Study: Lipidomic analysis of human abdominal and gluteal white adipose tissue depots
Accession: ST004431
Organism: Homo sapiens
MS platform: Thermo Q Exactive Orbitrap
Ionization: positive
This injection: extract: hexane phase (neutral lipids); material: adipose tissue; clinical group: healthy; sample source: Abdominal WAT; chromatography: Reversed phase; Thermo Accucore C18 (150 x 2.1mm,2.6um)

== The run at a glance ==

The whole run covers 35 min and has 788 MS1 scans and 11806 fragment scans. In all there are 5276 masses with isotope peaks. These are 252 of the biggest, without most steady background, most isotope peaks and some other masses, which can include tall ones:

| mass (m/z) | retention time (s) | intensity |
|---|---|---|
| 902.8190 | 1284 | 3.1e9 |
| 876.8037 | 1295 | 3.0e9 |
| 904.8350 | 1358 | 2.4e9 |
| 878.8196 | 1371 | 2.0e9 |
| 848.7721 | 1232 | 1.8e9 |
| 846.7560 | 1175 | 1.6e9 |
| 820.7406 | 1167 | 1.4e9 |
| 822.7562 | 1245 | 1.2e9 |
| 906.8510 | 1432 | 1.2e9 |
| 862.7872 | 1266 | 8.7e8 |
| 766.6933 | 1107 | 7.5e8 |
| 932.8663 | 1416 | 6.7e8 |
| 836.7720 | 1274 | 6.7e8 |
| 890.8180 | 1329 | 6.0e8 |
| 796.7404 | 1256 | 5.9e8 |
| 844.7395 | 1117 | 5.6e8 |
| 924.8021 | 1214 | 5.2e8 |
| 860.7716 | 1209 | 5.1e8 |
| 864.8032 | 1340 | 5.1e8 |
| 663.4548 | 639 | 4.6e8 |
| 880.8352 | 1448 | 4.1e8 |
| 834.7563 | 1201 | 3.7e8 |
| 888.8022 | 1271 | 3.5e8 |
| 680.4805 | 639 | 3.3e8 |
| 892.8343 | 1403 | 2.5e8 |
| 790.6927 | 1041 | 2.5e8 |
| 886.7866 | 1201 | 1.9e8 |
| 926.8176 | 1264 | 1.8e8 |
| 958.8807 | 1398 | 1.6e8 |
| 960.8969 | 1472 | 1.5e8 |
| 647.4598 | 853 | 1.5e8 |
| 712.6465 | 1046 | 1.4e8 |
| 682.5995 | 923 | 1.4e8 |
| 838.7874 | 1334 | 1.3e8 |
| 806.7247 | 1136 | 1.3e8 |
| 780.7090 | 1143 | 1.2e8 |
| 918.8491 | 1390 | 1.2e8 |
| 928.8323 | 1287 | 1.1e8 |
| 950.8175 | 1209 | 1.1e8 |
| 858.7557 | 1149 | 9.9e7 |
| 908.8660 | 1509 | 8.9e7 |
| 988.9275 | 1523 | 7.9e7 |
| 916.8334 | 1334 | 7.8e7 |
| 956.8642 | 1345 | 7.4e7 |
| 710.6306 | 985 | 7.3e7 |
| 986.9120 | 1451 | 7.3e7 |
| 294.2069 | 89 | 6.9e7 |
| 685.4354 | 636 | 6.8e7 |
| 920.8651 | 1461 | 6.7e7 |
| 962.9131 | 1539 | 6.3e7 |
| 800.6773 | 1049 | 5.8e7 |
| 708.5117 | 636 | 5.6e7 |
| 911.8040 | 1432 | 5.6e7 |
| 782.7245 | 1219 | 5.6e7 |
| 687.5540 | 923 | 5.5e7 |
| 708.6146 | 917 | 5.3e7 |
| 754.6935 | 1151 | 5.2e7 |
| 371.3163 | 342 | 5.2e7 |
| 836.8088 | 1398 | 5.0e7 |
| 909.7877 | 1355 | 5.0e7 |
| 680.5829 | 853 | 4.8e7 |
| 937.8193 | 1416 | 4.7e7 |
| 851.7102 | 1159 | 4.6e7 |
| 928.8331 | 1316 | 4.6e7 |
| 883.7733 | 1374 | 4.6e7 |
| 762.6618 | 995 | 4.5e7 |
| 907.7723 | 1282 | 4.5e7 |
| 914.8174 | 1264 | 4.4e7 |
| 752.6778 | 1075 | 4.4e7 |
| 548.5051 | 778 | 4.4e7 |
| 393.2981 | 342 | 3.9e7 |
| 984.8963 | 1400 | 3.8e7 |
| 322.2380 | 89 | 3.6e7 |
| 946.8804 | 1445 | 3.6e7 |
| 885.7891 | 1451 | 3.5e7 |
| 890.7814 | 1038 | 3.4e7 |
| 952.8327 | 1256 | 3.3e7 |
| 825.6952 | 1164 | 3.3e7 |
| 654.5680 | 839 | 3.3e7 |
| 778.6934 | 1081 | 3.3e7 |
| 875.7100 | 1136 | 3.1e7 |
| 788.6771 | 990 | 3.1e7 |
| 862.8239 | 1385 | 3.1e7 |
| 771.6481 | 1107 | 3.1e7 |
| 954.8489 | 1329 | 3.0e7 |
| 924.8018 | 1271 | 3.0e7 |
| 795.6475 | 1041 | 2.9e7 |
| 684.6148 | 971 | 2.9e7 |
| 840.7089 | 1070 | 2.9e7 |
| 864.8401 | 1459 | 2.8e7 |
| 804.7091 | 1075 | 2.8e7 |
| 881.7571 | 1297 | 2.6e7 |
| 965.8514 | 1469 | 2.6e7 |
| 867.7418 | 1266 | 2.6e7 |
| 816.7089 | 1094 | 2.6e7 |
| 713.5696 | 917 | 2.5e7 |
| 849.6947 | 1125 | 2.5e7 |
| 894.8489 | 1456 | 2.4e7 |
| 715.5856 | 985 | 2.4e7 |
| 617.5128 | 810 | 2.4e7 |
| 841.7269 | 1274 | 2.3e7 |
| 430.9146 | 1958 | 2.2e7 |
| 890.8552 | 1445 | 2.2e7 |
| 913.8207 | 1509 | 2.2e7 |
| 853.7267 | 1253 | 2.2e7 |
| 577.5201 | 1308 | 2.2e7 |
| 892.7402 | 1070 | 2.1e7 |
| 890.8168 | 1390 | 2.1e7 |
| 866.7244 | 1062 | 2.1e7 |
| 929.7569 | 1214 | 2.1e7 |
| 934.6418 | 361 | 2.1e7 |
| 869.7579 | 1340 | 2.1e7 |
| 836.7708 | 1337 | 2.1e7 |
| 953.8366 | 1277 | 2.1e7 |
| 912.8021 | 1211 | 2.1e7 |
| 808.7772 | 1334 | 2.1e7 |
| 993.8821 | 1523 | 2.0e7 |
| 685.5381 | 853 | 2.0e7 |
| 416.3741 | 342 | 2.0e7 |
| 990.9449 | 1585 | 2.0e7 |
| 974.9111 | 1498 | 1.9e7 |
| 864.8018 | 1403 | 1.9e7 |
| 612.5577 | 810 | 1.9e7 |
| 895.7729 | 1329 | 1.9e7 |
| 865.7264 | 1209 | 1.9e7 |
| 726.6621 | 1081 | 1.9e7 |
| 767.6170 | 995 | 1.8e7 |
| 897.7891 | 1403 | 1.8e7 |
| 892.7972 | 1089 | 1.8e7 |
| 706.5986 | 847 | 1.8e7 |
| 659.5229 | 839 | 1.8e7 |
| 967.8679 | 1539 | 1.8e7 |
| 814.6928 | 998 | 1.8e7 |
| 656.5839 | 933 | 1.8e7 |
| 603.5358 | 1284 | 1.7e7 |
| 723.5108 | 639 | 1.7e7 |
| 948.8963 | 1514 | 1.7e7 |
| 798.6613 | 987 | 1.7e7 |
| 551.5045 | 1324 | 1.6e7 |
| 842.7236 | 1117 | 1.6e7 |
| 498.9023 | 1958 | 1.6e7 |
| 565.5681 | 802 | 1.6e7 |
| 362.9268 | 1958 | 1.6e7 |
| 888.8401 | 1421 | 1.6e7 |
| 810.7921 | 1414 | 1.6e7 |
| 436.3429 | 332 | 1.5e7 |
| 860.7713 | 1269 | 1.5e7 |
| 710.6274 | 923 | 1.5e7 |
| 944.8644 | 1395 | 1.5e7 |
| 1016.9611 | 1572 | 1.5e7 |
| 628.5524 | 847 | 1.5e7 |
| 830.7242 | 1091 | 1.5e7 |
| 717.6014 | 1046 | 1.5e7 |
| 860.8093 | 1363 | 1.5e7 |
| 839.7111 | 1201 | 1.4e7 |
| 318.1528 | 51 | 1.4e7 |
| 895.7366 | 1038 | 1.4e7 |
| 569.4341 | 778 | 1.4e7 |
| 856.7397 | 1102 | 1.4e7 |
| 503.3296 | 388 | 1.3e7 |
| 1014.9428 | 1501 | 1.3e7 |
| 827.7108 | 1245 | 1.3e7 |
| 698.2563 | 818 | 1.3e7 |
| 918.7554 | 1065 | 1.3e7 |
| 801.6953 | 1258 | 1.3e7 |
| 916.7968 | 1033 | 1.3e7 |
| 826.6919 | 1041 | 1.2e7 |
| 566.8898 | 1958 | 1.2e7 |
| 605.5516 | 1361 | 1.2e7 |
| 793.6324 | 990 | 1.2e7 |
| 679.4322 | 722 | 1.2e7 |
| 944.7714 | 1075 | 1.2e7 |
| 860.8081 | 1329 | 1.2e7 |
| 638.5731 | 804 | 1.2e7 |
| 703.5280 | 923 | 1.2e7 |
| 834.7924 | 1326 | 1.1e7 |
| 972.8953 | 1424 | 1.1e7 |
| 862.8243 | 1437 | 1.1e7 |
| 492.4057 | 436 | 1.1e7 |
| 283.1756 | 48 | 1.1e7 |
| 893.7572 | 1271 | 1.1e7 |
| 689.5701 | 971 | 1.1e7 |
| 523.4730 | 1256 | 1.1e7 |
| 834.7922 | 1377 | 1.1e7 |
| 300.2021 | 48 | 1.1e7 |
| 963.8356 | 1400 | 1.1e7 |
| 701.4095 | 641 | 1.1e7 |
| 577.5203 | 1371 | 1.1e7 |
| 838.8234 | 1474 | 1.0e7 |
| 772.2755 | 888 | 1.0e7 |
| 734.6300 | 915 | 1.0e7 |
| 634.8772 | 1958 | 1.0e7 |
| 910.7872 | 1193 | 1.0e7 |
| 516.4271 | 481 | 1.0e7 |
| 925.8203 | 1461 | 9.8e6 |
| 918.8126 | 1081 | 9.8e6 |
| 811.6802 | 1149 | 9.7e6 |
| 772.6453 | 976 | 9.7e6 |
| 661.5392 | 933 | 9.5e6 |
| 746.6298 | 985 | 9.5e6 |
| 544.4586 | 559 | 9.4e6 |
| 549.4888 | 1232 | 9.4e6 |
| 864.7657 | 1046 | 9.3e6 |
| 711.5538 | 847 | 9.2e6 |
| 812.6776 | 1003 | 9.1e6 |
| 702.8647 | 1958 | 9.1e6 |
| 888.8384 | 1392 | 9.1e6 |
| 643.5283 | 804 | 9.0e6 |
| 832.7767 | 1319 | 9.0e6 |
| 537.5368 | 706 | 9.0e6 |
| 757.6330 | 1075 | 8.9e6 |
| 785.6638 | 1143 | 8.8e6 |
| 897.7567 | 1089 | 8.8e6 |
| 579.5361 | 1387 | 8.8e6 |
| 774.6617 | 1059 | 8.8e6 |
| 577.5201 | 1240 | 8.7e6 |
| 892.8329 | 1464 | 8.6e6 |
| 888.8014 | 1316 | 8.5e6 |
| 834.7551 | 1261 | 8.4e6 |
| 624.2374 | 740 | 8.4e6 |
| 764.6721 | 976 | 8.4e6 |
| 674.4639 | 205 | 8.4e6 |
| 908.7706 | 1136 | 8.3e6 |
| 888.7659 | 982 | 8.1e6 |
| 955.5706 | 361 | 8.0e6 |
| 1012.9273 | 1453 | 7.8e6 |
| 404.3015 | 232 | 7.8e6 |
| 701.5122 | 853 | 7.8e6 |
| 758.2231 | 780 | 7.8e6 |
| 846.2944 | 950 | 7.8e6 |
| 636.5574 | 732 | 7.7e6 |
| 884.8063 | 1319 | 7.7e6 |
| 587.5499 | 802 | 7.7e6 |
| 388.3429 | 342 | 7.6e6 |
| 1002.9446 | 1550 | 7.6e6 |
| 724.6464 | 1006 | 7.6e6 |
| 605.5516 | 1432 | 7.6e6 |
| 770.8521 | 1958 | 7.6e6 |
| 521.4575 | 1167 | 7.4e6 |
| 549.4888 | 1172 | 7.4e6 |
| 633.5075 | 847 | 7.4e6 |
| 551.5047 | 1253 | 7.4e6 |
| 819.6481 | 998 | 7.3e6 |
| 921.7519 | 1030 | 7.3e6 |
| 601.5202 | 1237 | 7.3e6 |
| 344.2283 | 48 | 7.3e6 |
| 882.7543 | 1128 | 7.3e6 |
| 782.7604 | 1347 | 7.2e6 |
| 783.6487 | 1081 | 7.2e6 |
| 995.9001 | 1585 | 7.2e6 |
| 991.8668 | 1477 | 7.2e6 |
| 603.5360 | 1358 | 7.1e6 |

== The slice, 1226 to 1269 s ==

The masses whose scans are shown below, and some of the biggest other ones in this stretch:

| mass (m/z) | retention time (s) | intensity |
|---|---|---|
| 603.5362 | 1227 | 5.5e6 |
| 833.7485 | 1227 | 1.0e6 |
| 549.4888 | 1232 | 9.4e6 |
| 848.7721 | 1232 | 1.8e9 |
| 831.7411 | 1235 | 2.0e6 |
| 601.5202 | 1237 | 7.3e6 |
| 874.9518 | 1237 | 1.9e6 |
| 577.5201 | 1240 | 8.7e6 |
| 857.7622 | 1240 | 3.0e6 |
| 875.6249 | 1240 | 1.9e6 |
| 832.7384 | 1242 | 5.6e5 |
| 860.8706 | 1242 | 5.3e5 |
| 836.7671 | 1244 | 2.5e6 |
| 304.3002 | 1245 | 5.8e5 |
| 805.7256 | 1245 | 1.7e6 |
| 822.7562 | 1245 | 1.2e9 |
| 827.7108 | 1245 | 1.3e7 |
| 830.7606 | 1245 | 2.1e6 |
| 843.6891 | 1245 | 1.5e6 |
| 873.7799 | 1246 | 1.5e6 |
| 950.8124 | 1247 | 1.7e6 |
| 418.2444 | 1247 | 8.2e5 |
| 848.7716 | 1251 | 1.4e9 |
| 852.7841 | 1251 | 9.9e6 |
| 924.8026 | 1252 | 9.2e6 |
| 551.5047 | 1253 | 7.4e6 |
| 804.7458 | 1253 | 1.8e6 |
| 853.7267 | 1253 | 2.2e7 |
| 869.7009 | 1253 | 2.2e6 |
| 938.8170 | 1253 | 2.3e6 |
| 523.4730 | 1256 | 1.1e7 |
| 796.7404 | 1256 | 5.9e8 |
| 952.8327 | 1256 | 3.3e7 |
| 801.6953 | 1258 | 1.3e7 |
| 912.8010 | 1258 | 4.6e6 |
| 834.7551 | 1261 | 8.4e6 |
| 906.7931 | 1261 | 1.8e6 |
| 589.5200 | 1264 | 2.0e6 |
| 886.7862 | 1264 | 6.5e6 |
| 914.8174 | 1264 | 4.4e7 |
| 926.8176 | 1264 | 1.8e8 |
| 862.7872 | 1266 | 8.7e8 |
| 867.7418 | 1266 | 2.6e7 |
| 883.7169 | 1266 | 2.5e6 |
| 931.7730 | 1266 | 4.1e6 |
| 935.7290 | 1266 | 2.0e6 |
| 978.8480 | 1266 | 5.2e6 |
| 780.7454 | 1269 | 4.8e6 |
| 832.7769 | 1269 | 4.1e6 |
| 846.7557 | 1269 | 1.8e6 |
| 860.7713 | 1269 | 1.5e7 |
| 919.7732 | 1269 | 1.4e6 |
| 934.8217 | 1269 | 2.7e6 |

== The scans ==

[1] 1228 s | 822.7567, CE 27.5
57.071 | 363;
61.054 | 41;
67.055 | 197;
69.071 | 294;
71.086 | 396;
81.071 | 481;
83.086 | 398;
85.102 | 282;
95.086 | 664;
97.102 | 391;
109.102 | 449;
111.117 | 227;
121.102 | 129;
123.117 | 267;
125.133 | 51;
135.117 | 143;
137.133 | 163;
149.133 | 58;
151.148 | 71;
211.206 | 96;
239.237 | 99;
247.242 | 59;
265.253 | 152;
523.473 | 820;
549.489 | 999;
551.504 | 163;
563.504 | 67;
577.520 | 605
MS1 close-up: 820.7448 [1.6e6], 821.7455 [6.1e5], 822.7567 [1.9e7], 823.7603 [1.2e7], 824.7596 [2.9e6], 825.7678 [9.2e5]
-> Level 3: TG 48:1 | C51H96O6 | [M+NH4]+.
Assigned peaks: m/z 577.520 C37H69O4+; m/z 563.504 C36H67O4+; m/z 551.504 C35H67O4+; m/z 549.489 C35H65O4+; m/z 523.473 C33H63O4+; m/z 265.253 C18H33O+; m/z 239.237 C16H31O+; m/z 211.206 C14H27O+; m/z 151.148 C11H19+; m/z 149.133 C11H17+; m/z 137.133 C10H17+; m/z 125.133 C9H17+; m/z 111.117 C8H15+; m/z 109.102 C8H13+; m/z 97.102 C7H13+; m/z 95.086 C7H11+; m/z 85.102 C6H13+; m/z 83.086 C6H11+; m/z 81.071 C6H9+; m/z 71.086 C5H11+; m/z 69.071 C5H9+; m/z 67.055 C5H7+; m/z 57.071 C4H9+

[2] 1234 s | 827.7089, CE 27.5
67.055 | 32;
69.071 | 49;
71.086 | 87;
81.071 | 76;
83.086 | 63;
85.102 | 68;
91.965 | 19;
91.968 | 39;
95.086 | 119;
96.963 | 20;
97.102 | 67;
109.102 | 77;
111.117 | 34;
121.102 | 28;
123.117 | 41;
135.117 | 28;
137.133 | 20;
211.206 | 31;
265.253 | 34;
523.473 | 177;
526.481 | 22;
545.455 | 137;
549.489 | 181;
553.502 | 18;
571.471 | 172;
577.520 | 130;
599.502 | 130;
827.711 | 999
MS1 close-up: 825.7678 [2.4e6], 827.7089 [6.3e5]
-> Comes out with scan 1, and together they fit one molecule, C51H96O6, as [M+NH4]+ there and [M+Na]+ here. So this ion is probably C51H96NaO6+.
Assigned peaks: m/z 827.711 precursor; m/z 599.502 C37H68NaO4+; m/z 571.471 C35H64NaO4+; m/z 545.455 C33H62NaO4+; m/z 265.253 C18H33O+; m/z 211.206 C14H27O+; m/z 137.133 C10H17+; m/z 111.117 C8H15+; m/z 109.102 C8H13+; m/z 97.102 C7H13+; m/z 95.086 C7H11+; m/z 85.102 C6H13+; m/z 83.086 C6H11+; m/z 81.071 C6H9+; m/z 71.086 C5H11+; m/z 69.071 C5H9+; m/z 67.055 C5H7+

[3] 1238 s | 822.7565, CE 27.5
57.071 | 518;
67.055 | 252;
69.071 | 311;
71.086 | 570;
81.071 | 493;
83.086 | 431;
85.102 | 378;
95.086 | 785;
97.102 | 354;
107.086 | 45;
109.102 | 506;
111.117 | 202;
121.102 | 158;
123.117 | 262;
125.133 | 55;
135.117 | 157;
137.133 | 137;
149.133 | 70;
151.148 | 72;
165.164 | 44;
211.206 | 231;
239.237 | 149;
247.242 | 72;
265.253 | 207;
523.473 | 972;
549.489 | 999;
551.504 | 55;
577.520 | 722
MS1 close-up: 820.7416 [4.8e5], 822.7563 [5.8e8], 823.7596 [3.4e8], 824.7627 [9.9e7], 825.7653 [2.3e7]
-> Level 3: TG 48:1 | C51H96O6 | [M+NH4]+.
Assigned peaks: m/z 577.520 C37H69O4+; m/z 551.504 C35H67O4+; m/z 549.489 C35H65O4+; m/z 523.473 C33H63O4+; m/z 265.253 C18H33O+; m/z 247.242 C18H31+; m/z 239.237 C16H31O+; m/z 211.206 C14H27O+; m/z 165.164 C12H21+; m/z 151.148 C11H19+; m/z 149.133 C11H17+; m/z 137.133 C10H17+; m/z 125.133 C9H17+; m/z 111.117 C8H15+; m/z 109.102 C8H13+; m/z 107.086 C8H11+; m/z 97.102 C7H13+; m/z 95.086 C7H11+; m/z 85.102 C6H13+; m/z 83.086 C6H11+; m/z 81.071 C6H9+; m/z 71.086 C5H11+; m/z 69.071 C5H9+; m/z 67.055 C5H7+; m/z 57.071 C4H9+

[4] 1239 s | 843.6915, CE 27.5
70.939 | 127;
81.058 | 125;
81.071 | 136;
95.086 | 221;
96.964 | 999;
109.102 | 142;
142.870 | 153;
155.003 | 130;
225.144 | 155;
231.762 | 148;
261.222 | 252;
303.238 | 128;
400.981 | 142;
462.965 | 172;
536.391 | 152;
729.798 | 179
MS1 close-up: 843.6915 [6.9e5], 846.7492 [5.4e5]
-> Small ions: 109.102 C8H13+, 95.086 C7H11+, 81.071 C6H9+. No confident formula. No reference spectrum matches.

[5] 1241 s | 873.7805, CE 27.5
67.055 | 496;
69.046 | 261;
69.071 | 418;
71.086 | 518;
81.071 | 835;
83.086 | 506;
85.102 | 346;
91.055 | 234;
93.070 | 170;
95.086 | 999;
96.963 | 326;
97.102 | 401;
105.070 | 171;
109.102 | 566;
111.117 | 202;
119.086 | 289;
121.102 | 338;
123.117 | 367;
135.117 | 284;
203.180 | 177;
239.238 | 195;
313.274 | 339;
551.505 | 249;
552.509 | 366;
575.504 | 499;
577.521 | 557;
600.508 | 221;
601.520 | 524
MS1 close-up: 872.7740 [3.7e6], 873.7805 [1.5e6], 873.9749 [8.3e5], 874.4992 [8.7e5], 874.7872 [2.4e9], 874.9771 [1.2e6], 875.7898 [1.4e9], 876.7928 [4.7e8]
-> Small ions: 119.086 C9H11+, 111.117 C8H15+, 109.102 C8H13+, 105.070 C8H9+, 97.102 C7H13+, 95.086 C7H11+, 93.070 C7H9+, 91.055 C7H7+, 85.102 C6H13+, 83.086 C6H11+, 81.071 C6H9+, 71.086 C5H11+, 69.071 C5H9+, 69.046 C3H5N2+, 67.055 C5H7+. No confident formula. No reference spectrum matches.

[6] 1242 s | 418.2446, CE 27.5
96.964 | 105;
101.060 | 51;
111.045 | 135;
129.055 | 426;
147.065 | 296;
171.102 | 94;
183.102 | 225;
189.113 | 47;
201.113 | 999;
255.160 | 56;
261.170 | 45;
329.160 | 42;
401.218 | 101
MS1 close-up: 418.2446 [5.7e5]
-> Ion formula C20H36NO8+; adduct and structure open. (p = 1.00).
Assigned peaks: m/z 401.218 C20H33O8+; m/z 329.160 C16H25O7+; m/z 261.170 C13H25O5+; m/z 255.160 C14H23O4+; m/z 201.113 C10H17O4+; m/z 189.113 C9H17O4+; m/z 183.102 C10H15O3+; m/z 171.102 C9H15O3+; m/z 147.065 C6H11O4+; m/z 129.055 C6H9O3+; m/z 111.045 C6H7O2+; m/z 101.060 C5H9O2+

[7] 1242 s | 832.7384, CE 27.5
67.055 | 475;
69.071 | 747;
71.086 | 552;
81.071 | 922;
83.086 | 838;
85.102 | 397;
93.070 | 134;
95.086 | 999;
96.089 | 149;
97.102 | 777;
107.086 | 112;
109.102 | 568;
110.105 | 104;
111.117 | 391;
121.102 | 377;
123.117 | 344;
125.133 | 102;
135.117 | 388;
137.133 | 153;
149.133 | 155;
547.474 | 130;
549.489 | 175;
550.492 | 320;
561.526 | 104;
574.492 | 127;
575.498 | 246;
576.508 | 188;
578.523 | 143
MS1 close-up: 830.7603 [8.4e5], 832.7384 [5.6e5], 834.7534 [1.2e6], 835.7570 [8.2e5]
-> Best ion formula, uncertain: C52H98NO6+.
Assigned peaks: m/z 561.526 C37H69O3+; m/z 549.489 C35H65O4+; m/z 547.474 C35H63O4+; m/z 149.133 C11H17+; m/z 137.133 C10H17+; m/z 125.133 C9H17+; m/z 111.117 C8H15+; m/z 109.102 C8H13+; m/z 107.086 C8H11+; m/z 97.102 C7H13+; m/z 95.086 C7H11+; m/z 93.070 C7H9+; m/z 85.102 C6H13+; m/z 83.086 C6H11+; m/z 81.071 C6H9+; m/z 71.086 C5H11+; m/z 69.071 C5H9+; m/z 67.055 C5H7+

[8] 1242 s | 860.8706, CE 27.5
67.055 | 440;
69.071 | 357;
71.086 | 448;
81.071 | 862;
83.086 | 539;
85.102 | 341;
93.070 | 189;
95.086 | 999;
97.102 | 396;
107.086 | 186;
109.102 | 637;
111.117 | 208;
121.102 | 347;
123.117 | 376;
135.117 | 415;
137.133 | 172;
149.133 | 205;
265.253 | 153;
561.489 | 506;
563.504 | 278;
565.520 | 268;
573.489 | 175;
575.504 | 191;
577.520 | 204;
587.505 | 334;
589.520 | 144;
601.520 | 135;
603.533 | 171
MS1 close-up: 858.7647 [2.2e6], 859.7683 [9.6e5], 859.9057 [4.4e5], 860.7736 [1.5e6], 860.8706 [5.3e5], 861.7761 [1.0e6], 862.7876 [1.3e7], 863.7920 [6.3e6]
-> Small ions: 149.133 C11H17+, 137.133 C10H17+, 111.117 C8H15+, 109.102 C8H13+, 107.086 C8H11+, 97.102 C7H13+, 95.086 C7H11+, 93.070 C7H9+, 85.102 C6H13+, 83.086 C6H11+, 81.071 C6H9+, 71.086 C5H11+, 69.071 C5H9+, 67.055 C5H7+. No confident formula. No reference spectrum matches. The spectrum may be mixed.

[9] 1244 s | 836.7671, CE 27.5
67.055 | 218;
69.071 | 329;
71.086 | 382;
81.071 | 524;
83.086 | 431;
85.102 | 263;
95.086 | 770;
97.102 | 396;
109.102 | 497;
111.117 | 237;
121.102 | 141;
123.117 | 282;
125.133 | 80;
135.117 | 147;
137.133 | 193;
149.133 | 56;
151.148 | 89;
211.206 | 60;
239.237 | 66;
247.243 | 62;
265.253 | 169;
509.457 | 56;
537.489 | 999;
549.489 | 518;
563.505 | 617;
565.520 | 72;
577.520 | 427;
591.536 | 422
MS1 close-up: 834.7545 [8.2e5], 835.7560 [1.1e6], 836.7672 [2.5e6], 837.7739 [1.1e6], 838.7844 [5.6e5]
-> Likely formula C52H98O6 ([M+NH4]+, ion C52H102NO6+). (p = 0.99).
Assigned peaks: m/z 591.536 C38H71O4+; m/z 577.520 C37H69O4+; m/z 565.520 C36H69O4+; m/z 563.505 C36H67O4+; m/z 549.489 C35H65O4+; m/z 537.489 C34H65O4+; m/z 265.253 C18H33O+; m/z 247.243 C18H31+; m/z 239.237 C16H31O+; m/z 211.206 C14H27O+; m/z 151.148 C11H19+; m/z 149.133 C11H17+; m/z 137.133 C10H17+; m/z 125.133 C9H17+; m/z 111.117 C8H15+; m/z 109.102 C8H13+; m/z 97.102 C7H13+; m/z 95.086 C7H11+; m/z 85.102 C6H13+; m/z 83.086 C6H11+; m/z 81.071 C6H9+; m/z 71.086 C5H11+; m/z 69.071 C5H9+; m/z 67.055 C5H7+

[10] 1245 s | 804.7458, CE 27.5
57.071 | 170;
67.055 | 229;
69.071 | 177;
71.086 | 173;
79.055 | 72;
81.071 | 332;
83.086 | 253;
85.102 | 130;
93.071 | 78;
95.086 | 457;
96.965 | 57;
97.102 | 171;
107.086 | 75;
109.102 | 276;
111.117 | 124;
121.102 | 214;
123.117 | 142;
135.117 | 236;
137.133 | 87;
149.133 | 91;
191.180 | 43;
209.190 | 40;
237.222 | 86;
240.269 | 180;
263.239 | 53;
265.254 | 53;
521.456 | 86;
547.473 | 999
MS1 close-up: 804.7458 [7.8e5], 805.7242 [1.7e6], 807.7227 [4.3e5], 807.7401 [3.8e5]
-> Best ion formula, uncertain: C51H98NO5+.
Assigned peaks: m/z 547.473 C35H63O4+; m/z 265.254 C18H33O+; m/z 263.239 C18H31O+; m/z 240.269 C16H34N+; m/z 237.222 C16H29O+; m/z 209.190 C14H25O+; m/z 191.180 C14H23+; m/z 149.133 C11H17+; m/z 137.133 C10H17+; m/z 111.117 C8H15+; m/z 109.102 C8H13+; m/z 107.086 C8H11+; m/z 97.102 C7H13+; m/z 95.086 C7H11+; m/z 93.071 C7H9+; m/z 85.102 C6H13+; m/z 83.086 C6H11+; m/z 81.071 C6H9+; m/z 79.055 C6H7+; m/z 71.086 C5H11+; m/z 69.071 C5H9+; m/z 67.055 C5H7+; m/z 57.071 C4H9+

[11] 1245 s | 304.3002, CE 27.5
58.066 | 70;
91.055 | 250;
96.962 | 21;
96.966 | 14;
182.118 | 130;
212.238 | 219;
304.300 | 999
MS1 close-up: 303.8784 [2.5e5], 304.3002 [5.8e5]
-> [M]+ of C21H38N: Benzododecinium, CCCCCCCCCCCC[N+](C)(C)Cc1ccccc1, or an isomer much like it. (p = 0.98).
Assigned peaks: m/z 304.300 precursor; m/z 212.238 C14H30N+; m/z 91.055 C7H7+; m/z 58.066 C3H8N+

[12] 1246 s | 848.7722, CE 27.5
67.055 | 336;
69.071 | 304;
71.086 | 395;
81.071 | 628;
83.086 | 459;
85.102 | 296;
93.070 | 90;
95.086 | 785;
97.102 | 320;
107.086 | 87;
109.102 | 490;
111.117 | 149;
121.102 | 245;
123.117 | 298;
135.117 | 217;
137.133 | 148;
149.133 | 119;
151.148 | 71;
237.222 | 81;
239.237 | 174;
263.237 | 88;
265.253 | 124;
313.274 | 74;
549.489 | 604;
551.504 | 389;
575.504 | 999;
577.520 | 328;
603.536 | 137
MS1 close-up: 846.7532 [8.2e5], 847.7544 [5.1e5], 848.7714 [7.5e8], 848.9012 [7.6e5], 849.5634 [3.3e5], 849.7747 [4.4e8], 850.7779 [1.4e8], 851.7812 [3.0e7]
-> triacylglycerol; TG 50:2; C53H98O6; [M+NH4]+.
Assigned peaks: m/z 603.536 C39H71O4+; m/z 577.520 C37H69O4+; m/z 575.504 C37H67O4+; m/z 551.504 C35H67O4+; m/z 549.489 C35H65O4+; m/z 265.253 C18H33O+; m/z 239.237 C16H31O+; m/z 237.222 C16H29O+; m/z 151.148 C11H19+; m/z 149.133 C11H17+; m/z 137.133 C10H17+; m/z 111.117 C8H15+; m/z 109.102 C8H13+; m/z 107.086 C8H11+; m/z 97.102 C7H13+; m/z 95.086 C7H11+; m/z 93.070 C7H9+; m/z 85.102 C6H13+; m/z 83.086 C6H11+; m/z 81.071 C6H9+; m/z 71.086 C5H11+; m/z 69.071 C5H9+; m/z 67.055 C5H7+

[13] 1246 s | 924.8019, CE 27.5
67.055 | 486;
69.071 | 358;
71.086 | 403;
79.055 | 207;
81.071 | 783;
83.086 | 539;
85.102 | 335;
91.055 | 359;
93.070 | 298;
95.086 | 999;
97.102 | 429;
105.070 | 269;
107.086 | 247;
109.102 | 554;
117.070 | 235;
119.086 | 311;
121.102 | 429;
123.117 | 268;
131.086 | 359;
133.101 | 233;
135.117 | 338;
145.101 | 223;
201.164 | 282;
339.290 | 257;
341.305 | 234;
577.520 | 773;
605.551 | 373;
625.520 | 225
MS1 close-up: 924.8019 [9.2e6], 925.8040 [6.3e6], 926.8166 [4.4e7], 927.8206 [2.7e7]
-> [M+NH4]+ of TG 56:6, C59H102O6 (rule-based lipid annotation).
Assigned peaks: m/z 605.551 C39H73O4+; m/z 577.520 C37H69O4+; m/z 201.164 C15H21+; m/z 145.101 C11H13+; m/z 133.101 C10H13+; m/z 131.086 C10H11+; m/z 119.086 C9H11+; m/z 117.070 C9H9+; m/z 109.102 C8H13+; m/z 107.086 C8H11+; m/z 105.070 C8H9+; m/z 97.102 C7H13+; m/z 95.086 C7H11+; m/z 93.070 C7H9+; m/z 91.055 C7H7+; m/z 85.102 C6H13+; m/z 83.086 C6H11+; m/z 81.071 C6H9+; m/z 79.055 C6H7+; m/z 71.086 C5H11+; m/z 69.071 C5H9+; m/z 67.055 C5H7+

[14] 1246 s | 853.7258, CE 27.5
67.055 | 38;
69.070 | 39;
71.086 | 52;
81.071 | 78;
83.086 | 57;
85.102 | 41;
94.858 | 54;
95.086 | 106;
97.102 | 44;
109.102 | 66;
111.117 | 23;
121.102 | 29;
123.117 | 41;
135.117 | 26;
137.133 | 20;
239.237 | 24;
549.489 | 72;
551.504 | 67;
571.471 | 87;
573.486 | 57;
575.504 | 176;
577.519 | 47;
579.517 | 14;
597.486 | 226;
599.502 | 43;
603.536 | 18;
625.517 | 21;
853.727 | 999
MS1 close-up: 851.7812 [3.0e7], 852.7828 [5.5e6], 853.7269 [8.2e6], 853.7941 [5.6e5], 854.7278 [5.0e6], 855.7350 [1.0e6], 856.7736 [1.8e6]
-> Appears at about the same time as scan 12, and the two masses fit one molecule, C53H98O6, as [M+NH4]+ there and [M+Na]+ here. So this ion is probably C53H98NaO6+.
Assigned peaks: m/z 853.727 precursor; m/z 625.517 C39H70NaO4+; m/z 599.502 C37H68NaO4+; m/z 597.486 C37H66NaO4+; m/z 577.519 C35H70NaO4+; m/z 573.486 C35H66NaO4+; m/z 571.471 C35H64NaO4+; m/z 239.237 C16H31O+; m/z 137.133 C10H17+; m/z 111.117 C8H15+; m/z 109.102 C8H13+; m/z 97.102 C7H13+; m/z 95.086 C7H11+; m/z 85.102 C6H13+; m/z 83.086 C6H11+; m/z 81.071 C6H9+; m/z 71.086 C5H11+; m/z 69.070 C5H9+; m/z 67.055 C5H7+

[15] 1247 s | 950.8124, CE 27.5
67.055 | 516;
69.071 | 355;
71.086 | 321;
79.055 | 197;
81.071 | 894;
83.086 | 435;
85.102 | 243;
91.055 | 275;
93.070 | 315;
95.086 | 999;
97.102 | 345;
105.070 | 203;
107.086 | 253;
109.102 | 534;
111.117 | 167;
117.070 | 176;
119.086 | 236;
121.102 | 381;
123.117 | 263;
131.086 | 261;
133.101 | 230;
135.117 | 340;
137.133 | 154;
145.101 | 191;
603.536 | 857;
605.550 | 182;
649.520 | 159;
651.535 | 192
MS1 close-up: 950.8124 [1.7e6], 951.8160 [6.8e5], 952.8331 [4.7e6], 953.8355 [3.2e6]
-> Best ion formula, uncertain: C59H109NNaO6+. This ion alone may not settle the call. (p = 0.76).
Assigned peaks: m/z 651.535 C41H72NaO4+; m/z 649.520 C41H70NaO4+; m/z 605.550 C37H74NaO4+; m/z 145.101 C11H13+; m/z 137.133 C10H17+; m/z 133.101 C10H13+; m/z 131.086 C10H11+; m/z 119.086 C9H11+; m/z 117.070 C9H9+; m/z 111.117 C8H15+; m/z 109.102 C8H13+; m/z 107.086 C8H11+; m/z 105.070 C8H9+; m/z 97.102 C7H13+; m/z 95.086 C7H11+; m/z 93.070 C7H9+; m/z 91.055 C7H7+; m/z 85.102 C6H13+; m/z 83.086 C6H11+; m/z 81.071 C6H9+; m/z 79.055 C6H7+; m/z 71.086 C5H11+; m/z 69.071 C5H9+; m/z 67.055 C5H7+

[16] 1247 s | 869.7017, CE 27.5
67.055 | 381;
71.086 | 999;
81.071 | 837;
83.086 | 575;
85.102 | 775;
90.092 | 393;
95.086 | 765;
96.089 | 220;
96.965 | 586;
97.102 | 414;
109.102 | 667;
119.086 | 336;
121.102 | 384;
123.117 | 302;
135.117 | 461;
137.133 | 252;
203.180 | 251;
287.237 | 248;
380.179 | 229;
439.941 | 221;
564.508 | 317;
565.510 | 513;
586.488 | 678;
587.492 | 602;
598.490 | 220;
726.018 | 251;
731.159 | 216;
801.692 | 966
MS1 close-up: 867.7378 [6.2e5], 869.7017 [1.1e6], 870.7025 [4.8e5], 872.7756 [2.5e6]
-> Comes out with scan 12, and the two masses fit one molecule, C53H98O6, as [M+NH4]+ there and [M+K]+ here. The ion is then C53H98KO6+.
Assigned peaks: m/z 564.508 C38H69K+•; m/z 287.237 C20H31O+; m/z 203.180 C15H23+; m/z 137.133 C10H17+; m/z 119.086 C9H11+; m/z 109.102 C8H13+; m/z 97.102 C7H13+; m/z 95.086 C7H11+; m/z 85.102 C6H13+; m/z 83.086 C6H11+; m/z 81.071 C6H9+; m/z 71.086 C5H11+; m/z 67.055 C5H7+

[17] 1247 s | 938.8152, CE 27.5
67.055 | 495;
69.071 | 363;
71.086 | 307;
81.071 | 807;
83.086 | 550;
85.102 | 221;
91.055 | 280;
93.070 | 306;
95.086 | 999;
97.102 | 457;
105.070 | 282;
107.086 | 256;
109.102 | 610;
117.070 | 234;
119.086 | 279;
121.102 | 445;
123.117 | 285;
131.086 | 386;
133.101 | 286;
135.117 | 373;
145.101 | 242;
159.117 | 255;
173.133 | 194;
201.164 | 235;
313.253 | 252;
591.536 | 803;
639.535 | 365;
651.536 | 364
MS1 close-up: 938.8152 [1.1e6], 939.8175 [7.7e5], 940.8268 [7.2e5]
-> Level 3: TG 57:6 | C60H104O6 | [M+NH4]+. Only the total of carbons and double bonds is known.
Assigned peaks: m/z 651.536 C43H71O4+; m/z 591.536 C38H71O4+; m/z 313.253 C22H33O+; m/z 201.164 C15H21+; m/z 173.133 C13H17+; m/z 159.117 C12H15+; m/z 145.101 C11H13+; m/z 133.101 C10H13+; m/z 131.086 C10H11+; m/z 119.086 C9H11+; m/z 117.070 C9H9+; m/z 109.102 C8H13+; m/z 107.086 C8H11+; m/z 105.070 C8H9+; m/z 97.102 C7H13+; m/z 95.086 C7H11+; m/z 93.070 C7H9+; m/z 91.055 C7H7+; m/z 85.102 C6H13+; m/z 83.086 C6H11+; m/z 81.071 C6H9+; m/z 71.086 C5H11+; m/z 69.071 C5H9+; m/z 67.055 C5H7+

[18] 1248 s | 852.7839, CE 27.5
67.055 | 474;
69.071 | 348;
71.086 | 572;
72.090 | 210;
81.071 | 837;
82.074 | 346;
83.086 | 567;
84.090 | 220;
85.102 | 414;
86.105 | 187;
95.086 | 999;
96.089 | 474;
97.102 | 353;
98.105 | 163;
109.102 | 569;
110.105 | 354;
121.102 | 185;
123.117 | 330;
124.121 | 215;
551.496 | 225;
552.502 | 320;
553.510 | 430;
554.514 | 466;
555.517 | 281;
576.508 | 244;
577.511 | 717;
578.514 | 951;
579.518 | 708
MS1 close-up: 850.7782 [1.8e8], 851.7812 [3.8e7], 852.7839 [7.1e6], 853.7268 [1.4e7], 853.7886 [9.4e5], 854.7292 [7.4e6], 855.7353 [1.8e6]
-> Small ions: 109.102 C8H13+, 97.102 C7H13+, 95.086 C7H11+, 85.102 C6H13+, 83.086 C6H11+, 81.071 C6H9+, 71.086 C5H11+, 69.071 C5H9+, 67.055 C5H7+. No confident formula. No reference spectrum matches.

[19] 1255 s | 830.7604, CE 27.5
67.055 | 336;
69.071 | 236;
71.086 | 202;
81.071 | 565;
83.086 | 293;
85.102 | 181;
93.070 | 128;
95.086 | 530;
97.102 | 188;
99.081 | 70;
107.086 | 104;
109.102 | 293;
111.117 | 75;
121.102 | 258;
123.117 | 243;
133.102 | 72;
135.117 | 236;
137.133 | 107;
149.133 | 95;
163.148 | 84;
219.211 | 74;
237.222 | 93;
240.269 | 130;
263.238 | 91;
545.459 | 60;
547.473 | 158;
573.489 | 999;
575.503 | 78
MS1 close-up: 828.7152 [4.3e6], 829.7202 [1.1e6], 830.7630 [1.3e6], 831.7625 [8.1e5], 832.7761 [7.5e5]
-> Best ion formula, uncertain: C53H100NO5+.
Assigned peaks: m/z 573.489 C37H65O4+; m/z 547.473 C35H63O4+; m/z 545.459 C35H61O4+; m/z 263.238 C18H31O+; m/z 237.222 C16H29O+; m/z 219.211 C16H27+; m/z 163.148 C12H19+; m/z 149.133 C11H17+; m/z 137.133 C10H17+; m/z 133.102 C10H13+; m/z 111.117 C8H15+; m/z 109.102 C8H13+; m/z 107.086 C8H11+; m/z 99.081 C6H11O+; m/z 97.102 C7H13+; m/z 95.086 C7H11+; m/z 93.070 C7H9+; m/z 85.102 C6H13+; m/z 83.086 C6H11+; m/z 81.071 C6H9+; m/z 71.086 C5H11+; m/z 69.071 C5H9+; m/z 67.055 C5H7+

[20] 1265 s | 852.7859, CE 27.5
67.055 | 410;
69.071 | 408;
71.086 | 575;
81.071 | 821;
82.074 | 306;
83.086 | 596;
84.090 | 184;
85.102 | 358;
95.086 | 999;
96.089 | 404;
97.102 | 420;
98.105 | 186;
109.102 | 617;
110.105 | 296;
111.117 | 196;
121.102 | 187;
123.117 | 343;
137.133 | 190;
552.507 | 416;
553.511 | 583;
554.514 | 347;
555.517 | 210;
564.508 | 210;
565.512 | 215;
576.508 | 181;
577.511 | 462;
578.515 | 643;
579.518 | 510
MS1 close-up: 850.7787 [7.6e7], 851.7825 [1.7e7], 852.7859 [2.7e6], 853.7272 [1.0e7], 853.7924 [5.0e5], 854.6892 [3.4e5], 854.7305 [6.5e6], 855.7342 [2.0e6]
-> Small ions: 137.133 C10H17+, 111.117 C8H15+, 109.102 C8H13+, 97.102 C7H13+, 95.086 C7H11+, 85.102 C6H13+, 83.086 C6H11+, 81.071 C6H9+, 71.086 C5H11+, 69.071 C5H9+, 67.055 C5H7+. No confident formula. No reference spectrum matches.

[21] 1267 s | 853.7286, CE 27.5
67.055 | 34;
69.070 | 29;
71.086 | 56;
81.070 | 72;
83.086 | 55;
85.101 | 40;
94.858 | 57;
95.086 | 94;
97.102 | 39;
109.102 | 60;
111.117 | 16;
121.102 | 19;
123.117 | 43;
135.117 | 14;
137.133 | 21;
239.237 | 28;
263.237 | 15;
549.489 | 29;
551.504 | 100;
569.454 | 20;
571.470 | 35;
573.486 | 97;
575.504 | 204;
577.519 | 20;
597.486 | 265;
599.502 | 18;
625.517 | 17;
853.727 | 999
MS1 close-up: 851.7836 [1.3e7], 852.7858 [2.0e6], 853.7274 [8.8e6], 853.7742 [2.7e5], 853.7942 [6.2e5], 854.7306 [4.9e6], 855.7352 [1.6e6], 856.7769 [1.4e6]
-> This mass peaks at the same time as that of scan 12, and the two masses fit one molecule, C53H98O6, as [M+NH4]+ there and [M+Na]+ here. The ion is then C53H98NaO6+.
Assigned peaks: m/z 853.727 precursor; m/z 599.502 C37H68NaO4+; m/z 597.486 C37H66NaO4+; m/z 577.519 C35H70NaO4+; m/z 573.486 C35H66NaO4+; m/z 571.470 C35H64NaO4+; m/z 137.133 C10H17+; m/z 111.117 C8H15+; m/z 109.102 C8H13+; m/z 97.102 C7H13+; m/z 95.086 C7H11+; m/z 85.101 C6H13+; m/z 83.086 C6H11+; m/z 81.070 C6H9+; m/z 71.086 C5H11+; m/z 69.070 C5H9+; m/z 67.055 C5H7+

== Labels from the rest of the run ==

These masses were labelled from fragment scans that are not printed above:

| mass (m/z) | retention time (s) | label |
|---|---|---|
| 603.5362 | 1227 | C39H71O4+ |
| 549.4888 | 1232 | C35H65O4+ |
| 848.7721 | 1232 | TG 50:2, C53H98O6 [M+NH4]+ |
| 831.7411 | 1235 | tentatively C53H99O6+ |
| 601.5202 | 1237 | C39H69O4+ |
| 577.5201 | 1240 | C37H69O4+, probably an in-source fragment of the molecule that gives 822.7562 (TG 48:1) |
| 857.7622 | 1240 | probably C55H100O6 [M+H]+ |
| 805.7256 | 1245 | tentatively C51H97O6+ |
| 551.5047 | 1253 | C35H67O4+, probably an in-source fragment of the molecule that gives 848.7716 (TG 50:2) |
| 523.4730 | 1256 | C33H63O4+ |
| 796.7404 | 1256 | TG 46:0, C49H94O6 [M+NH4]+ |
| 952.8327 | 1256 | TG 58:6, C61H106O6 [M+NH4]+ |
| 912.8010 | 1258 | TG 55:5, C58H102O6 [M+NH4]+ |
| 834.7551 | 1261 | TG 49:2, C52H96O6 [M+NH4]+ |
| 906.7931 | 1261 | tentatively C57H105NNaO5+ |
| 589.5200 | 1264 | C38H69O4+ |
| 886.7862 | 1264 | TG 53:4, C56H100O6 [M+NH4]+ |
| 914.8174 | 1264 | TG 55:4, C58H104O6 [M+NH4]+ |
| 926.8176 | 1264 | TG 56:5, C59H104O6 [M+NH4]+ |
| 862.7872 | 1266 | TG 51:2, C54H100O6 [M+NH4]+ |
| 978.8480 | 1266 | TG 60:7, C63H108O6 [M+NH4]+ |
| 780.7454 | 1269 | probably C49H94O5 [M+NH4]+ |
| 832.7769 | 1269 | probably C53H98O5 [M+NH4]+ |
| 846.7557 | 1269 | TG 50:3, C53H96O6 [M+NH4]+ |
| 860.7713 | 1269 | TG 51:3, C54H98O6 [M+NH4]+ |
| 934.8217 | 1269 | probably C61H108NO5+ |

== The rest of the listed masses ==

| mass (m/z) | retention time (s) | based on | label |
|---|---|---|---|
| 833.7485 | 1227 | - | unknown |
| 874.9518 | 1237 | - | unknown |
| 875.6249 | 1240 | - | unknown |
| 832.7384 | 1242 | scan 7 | tentatively C52H98NO6+ |
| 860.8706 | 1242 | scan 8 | unknown |
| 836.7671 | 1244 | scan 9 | probably C52H98O6 [M+NH4]+ |
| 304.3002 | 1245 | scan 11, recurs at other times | Benzododecinium or an isomer, C21H38N [M]+, usually a lab contaminant (perhaps background, or a peak's tail) |
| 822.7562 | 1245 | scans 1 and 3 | TG 48:1, C51H96O6 [M+NH4]+ |
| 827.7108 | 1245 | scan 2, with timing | probably [M+Na]+ of the molecule that gives 822.7562 (TG 48:1) |
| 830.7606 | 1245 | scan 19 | tentatively C53H100NO5+ |
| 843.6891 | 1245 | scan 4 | unknown |
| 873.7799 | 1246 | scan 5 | unknown |
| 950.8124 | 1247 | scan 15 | tentatively C59H109NNaO6+ |
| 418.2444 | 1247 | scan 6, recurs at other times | C20H36NO8+ (perhaps background, or a peak's tail) |
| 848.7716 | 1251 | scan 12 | TG 50:2, C53H98O6 [M+NH4]+ |
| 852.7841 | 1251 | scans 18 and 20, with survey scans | probably an isotope peak of 848.7716 |
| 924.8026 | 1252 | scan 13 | TG 56:6, C59H102O6 [M+NH4]+ |
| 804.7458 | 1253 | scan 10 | tentatively C51H98NO5+ |
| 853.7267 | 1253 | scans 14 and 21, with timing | probably [M+Na]+ of the molecule that gives 848.7716 (TG 50:2) |
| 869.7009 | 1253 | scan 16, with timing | probably [M+K]+ of the molecule that gives 848.7716 (TG 50:2) |
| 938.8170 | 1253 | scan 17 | TG 57:6, C60H104O6 [M+NH4]+ |
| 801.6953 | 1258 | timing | probably [M+Na]+ of the molecule that gives 796.7404 (TG 46:0) |
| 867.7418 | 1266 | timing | probably [M+Na]+ of the molecule that gives 862.7872 (TG 51:2) |
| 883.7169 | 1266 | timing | probably [M+K]+ of the molecule that gives 862.7872 (TG 51:2) |
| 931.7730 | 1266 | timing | probably [M+Na]+ of the molecule that gives 926.8176 (TG 56:5) |
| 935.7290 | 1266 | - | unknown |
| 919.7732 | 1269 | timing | probably [M+Na]+ of the molecule that gives 914.8174 (TG 55:4) |

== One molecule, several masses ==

- At 1245 s, 3 masses probably come from one molecule, TG 48:1 (C51H96O6): 822.7562 [M+NH4]+, 827.7108 [M+Na]+ and 577.5201 fragment.
- At 1251 s, 4 masses probably come from one molecule, TG 50:2 (C53H98O6): 848.7716 [M+NH4]+, 853.7267 [M+Na]+, 869.7009 [M+K]+ and 551.5047 fragment.
- At 1256 s, 2 masses probably come from one molecule, TG 46:0 (C49H94O6): 796.7404 [M+NH4]+ and 801.6953 [M+Na]+.
- At 1264 s, 2 masses probably come from one molecule, TG 56:5 (C59H104O6): 926.8176 [M+NH4]+ and 931.7730 [M+Na]+.
- At 1264 s, 2 masses probably come from one molecule, TG 55:4 (C58H104O6): 914.8174 [M+NH4]+ and 919.7732 [M+Na]+.
- At 1266 s, 3 masses probably come from one molecule, TG 51:2 (C54H100O6): 862.7872 [M+NH4]+, 867.7418 [M+Na]+ and 883.7169 [M+K]+.